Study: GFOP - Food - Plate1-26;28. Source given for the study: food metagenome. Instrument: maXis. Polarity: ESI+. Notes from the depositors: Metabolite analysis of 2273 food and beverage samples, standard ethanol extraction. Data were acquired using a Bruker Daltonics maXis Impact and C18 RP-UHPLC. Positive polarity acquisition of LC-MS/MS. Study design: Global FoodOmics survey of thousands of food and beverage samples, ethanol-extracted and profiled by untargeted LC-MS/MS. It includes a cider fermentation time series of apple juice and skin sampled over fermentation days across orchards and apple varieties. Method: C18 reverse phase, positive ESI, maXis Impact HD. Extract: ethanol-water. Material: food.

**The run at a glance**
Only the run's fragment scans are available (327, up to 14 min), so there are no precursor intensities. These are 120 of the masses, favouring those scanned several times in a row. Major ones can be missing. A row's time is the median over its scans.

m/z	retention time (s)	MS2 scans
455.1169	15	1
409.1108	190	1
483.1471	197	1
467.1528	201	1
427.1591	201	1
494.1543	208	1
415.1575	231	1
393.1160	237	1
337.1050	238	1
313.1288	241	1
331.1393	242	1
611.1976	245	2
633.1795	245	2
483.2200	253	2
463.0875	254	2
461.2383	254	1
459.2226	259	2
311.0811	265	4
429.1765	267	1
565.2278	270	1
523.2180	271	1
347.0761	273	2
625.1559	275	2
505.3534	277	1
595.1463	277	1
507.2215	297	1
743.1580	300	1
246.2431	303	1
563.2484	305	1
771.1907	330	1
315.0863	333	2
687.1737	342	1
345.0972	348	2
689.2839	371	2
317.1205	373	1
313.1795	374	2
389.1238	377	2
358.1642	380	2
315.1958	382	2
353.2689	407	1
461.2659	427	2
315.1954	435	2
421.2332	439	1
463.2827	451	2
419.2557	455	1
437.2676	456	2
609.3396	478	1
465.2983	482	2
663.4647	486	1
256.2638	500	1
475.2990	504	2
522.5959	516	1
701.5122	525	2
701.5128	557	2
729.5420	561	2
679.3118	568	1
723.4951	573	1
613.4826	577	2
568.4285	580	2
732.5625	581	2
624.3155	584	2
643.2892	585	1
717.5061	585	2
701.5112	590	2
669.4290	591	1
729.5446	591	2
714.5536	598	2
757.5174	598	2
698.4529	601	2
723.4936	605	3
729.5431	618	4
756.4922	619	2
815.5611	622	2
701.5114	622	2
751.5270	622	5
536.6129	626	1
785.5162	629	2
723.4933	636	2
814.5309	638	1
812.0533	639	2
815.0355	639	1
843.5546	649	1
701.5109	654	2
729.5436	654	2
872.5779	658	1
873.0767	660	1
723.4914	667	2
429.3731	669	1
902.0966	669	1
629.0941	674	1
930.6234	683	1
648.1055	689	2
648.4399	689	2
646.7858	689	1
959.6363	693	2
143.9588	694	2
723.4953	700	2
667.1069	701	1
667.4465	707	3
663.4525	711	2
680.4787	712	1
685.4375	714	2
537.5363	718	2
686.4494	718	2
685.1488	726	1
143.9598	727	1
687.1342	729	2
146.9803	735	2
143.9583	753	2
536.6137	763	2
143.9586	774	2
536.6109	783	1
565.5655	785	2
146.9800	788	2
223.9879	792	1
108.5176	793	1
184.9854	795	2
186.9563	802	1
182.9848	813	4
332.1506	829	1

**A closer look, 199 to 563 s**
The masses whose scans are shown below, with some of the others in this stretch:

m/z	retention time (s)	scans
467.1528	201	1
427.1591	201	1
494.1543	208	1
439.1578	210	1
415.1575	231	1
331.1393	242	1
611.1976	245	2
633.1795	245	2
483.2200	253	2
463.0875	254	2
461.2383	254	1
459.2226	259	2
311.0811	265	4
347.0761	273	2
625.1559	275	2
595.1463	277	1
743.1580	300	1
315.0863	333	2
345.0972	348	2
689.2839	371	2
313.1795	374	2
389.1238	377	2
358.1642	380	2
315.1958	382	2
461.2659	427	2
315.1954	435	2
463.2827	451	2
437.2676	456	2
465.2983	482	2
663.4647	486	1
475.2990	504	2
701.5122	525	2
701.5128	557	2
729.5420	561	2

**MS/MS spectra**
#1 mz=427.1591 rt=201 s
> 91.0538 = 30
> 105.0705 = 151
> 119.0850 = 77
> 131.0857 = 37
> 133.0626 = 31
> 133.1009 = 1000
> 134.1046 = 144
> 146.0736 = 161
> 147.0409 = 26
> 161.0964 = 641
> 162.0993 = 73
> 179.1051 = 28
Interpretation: Best ion formula, uncertain: C16H23N6O8+. A better scan would help confirm this.
Candidates for C16H22N6O8 [M+H]+, with the chance of each:
  CC(O)C(NC(=O)N(C)c1ncnc2c1ncn2C1OC(CO)C(O)C1O)C(=O)O: 0.32
  something else: 0.68

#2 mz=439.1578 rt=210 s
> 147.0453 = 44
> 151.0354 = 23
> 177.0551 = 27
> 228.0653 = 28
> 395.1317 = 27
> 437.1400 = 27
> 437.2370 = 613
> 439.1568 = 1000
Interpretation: Best ion formula, uncertain: C19H28NaO10+. This ion alone may not settle the call.

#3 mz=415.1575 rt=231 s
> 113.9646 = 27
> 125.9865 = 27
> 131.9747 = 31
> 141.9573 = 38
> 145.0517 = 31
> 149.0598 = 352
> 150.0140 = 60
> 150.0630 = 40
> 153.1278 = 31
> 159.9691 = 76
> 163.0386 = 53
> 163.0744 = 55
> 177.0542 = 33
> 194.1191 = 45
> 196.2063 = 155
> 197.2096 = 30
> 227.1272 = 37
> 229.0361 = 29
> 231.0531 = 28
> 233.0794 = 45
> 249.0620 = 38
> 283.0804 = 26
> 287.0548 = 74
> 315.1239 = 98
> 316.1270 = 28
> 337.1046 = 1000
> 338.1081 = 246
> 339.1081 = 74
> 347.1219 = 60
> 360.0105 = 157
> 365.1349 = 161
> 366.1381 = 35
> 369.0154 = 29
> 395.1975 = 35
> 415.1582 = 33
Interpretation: Best ion formula, uncertain: C19H27O10+. A better scan would help confirm this. Much of the strong signal is not assigned to this ion.

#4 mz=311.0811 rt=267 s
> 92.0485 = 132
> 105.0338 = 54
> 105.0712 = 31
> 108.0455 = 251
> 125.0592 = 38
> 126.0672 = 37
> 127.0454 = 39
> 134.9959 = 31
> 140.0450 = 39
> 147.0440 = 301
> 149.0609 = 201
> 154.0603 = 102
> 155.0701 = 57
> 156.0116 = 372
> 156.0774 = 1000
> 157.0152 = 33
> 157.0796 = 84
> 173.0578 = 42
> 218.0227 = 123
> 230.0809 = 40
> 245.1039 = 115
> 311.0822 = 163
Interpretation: C12H14N4O4S, [M+H]+: Sulfadimethoxine or an isomer (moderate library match). COc1cc(NS(=O)(=O)c2ccc(N)cc2)nc(OC)n1 Alternative with the same formula: Sulfadoxine (COc1ncnc(NS(=O)(=O)c2ccc(N)cc2)c1OC). (Benzenoids / Benzene and substituted derivatives)

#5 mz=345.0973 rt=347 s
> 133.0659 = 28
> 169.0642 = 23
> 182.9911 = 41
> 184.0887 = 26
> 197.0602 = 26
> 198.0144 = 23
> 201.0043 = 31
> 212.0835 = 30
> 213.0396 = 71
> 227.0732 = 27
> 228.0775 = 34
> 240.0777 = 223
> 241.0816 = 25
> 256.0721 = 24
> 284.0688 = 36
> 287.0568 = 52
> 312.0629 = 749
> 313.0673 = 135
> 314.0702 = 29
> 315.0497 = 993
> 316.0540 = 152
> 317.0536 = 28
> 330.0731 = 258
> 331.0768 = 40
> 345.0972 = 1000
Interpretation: Level 3: C18H16O7 | [M+H]+ | Nevadensin or isomer | COc1ccc(-c2cc(=O)c3c(O)c(OC)c(O)c(OC)c3o2)cc1

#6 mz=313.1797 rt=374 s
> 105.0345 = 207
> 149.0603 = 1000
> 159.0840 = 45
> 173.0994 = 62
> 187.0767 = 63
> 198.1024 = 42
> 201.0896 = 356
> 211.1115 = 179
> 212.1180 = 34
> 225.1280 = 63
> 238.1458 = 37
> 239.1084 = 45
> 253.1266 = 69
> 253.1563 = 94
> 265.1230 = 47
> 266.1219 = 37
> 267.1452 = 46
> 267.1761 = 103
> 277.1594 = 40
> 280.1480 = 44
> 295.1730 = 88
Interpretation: The ion is C20H25O3+.
Candidates for C20H24O3 [M+H]+, with the chance of each:
  CC(=O)c1cc2c(cc1O)CCC1C2CCC2(C)C(=O)CCC12: 0.11
  something else: 0.89

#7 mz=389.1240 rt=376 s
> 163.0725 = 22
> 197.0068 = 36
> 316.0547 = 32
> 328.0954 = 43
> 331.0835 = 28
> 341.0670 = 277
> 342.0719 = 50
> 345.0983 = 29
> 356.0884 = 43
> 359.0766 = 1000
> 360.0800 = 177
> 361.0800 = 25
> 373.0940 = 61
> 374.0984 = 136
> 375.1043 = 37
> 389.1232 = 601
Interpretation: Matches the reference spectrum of 5-Demethylnobiletin. Formula C20H20O8, ion [M+H]+, structure COc1ccc(-c2cc(=O)c3c(O)c(OC)c(OC)c(OC)c3o2)cc1OC. Regioisomers cannot be ruled out by MS2. Class: Phenylpropanoids and polyketides > Flavonoids.

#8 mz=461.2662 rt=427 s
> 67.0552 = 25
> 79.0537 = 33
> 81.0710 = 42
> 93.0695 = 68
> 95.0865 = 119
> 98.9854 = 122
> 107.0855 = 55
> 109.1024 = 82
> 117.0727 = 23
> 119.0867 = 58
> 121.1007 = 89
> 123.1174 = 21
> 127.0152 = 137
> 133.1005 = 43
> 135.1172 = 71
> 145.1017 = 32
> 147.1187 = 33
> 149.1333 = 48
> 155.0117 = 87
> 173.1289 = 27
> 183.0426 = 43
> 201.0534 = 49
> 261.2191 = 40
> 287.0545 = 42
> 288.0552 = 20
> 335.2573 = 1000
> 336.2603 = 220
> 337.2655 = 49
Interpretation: C23H42O7P+; most likely C23H41O7P as [M+H]+. No structure assigned.
Candidates for C23H41O7P [M+H]+, with the chance of each:
  CCC=CCC=CCC=CCCCCCCCC(=O)OCC(O)COP(=O)(O)OCC: 0.44
  CCC=CCC=CCC=CCCCCCCCC(=O)OC(CO)COP(=O)(O)OCC (in silico): 0.04
  something else: 0.52

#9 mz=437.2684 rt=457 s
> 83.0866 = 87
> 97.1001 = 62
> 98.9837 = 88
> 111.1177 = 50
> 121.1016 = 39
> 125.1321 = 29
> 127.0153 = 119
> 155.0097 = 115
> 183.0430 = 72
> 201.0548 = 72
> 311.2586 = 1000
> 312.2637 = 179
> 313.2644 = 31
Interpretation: C21H42O7P+; most likely C21H41O7P as [M+H]+. No structure assigned. Likely class: Glycerophospholipids.
Candidates for C21H41O7P [M+H]+, with the chance of each:
  CCCCCCC=CCCCCCCCC(=O)OCC(O)COP(=O)(O)OCC (in silico): 0.19
  something else: 0.81

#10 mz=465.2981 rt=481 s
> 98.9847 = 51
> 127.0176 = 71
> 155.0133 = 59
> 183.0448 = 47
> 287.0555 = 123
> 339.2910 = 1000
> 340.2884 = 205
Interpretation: C23H46O7P+; most likely C23H45O7P as [M+H]+. No structure assigned.
Candidates for C23H45O7P [M+H]+, with the chance of each:
  CCCCCCCCC=CCCCCCCCC(=O)OCC(O)COP(=O)(O)OCC: 0.48
  CCCCCCCCC=CCCCCCCCC(=O)OCC(O)COP(=O)(OC)OC: 0.19
  something else: 0.33

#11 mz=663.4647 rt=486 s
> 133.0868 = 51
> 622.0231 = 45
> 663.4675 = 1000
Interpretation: C33H68NaO11+; most likely C33H68O11 as [M+Na]+. No structure assigned. This ion alone may not settle the call.

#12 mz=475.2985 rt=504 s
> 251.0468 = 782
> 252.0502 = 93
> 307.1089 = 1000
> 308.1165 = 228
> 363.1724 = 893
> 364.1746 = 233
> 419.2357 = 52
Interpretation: C28H44O4P+; most likely C28H43O4P as [M+H]+. No structure assigned. Likely class: Organic phosphoric acids and derivatives.

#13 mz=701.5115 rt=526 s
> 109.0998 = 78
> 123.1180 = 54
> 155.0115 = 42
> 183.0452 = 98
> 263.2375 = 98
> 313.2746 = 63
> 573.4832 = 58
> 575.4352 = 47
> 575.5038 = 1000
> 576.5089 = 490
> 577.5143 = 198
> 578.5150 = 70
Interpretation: Tentatively 1-palmitoyl-2-linoleoyl-glycero-3-phosphoethanol, CCCCCC=CCC=CCCCCCCCC(=O)OC(COC(=O)CCCCCCCCCCCCCCC)COP(=O)(O)OCC or a related isomer (C39H73O8P, [M+H]+). Likely class: Glycerophospholipids.

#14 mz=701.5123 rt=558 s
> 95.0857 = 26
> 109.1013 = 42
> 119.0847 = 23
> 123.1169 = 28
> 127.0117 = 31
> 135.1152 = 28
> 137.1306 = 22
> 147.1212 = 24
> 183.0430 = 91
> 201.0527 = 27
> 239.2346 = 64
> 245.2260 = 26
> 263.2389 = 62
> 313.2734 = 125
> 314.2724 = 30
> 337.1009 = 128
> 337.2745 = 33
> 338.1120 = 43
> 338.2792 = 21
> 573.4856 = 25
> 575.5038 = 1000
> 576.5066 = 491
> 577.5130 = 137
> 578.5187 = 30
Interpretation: Tentatively 1-palmitoyl-2-linoleoyl-glycero-3-phosphoethanol, CCCCCC=CCC=CCCCCCCCC(=O)OC(COC(=O)CCCCCCCCCCCCCCC)COP(=O)(O)OCC or a related isomer (C39H73O8P, [M+H]+). Likely class: Glycerophospholipids.

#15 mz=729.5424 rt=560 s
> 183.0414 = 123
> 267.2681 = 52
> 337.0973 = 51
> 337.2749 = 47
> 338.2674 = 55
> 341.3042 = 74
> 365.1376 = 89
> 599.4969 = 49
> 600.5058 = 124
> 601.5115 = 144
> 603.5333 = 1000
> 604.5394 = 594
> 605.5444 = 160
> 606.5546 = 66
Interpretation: C41H78O8P+; most likely C41H77O8P as [M+H]+. No structure assigned.

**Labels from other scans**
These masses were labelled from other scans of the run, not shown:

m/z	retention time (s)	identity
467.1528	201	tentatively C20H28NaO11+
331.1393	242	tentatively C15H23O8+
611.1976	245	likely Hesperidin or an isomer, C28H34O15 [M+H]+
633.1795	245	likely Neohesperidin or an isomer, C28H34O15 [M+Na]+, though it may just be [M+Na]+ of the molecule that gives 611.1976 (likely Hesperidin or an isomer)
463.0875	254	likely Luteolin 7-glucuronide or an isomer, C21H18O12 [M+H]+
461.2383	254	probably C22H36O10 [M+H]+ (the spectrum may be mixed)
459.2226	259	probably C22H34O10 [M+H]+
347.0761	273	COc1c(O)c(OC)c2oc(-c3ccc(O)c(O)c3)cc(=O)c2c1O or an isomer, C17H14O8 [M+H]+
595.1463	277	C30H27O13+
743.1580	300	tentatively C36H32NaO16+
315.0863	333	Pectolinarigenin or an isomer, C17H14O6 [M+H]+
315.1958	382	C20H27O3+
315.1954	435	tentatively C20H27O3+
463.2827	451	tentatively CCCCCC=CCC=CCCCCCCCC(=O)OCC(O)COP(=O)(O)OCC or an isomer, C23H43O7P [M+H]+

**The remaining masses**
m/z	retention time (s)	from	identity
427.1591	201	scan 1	tentatively C16H23N6O8+
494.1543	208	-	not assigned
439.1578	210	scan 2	tentatively C19H28NaO10+
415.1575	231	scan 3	tentatively C19H27O10+ (the spectrum may be mixed)
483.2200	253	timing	probably [M+Na]+ of the molecule that gives 461.2383 (C22H36O10)
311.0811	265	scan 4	tentatively Sulfadimethoxine or an isomer, C12H14N4O4S [M+H]+, often an added standard
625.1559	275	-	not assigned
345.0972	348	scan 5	tentatively Nevadensin or an isomer, C18H16O7 [M+H]+
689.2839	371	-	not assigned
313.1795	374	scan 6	C20H25O3+
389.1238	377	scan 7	putatively 5-Demethylnobiletin, C20H20O8 [M+H]+
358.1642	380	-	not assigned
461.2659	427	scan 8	probably C23H41O7P [M+H]+
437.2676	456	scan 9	probably C21H41O7P [M+H]+
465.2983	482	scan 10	probably C23H45O7P [M+H]+
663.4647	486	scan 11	probably C33H68O11 [M+Na]+
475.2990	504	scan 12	probably C28H43O4P [M+H]+
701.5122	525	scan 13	tentatively 1-palmitoyl-2-linoleoyl-glycero-3-phosphoethanol or an isomer, C39H73O8P [M+H]+
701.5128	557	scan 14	tentatively 1-palmitoyl-2-linoleoyl-glycero-3-phosphoethanol or an isomer, C39H73O8P [M+H]+
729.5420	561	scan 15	probably C41H77O8P [M+H]+

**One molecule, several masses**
- At 254 s, 2 masses probably come from one molecule, C22H36O10: 461.2383 [M+H]+ and 483.2200 [M+Na]+.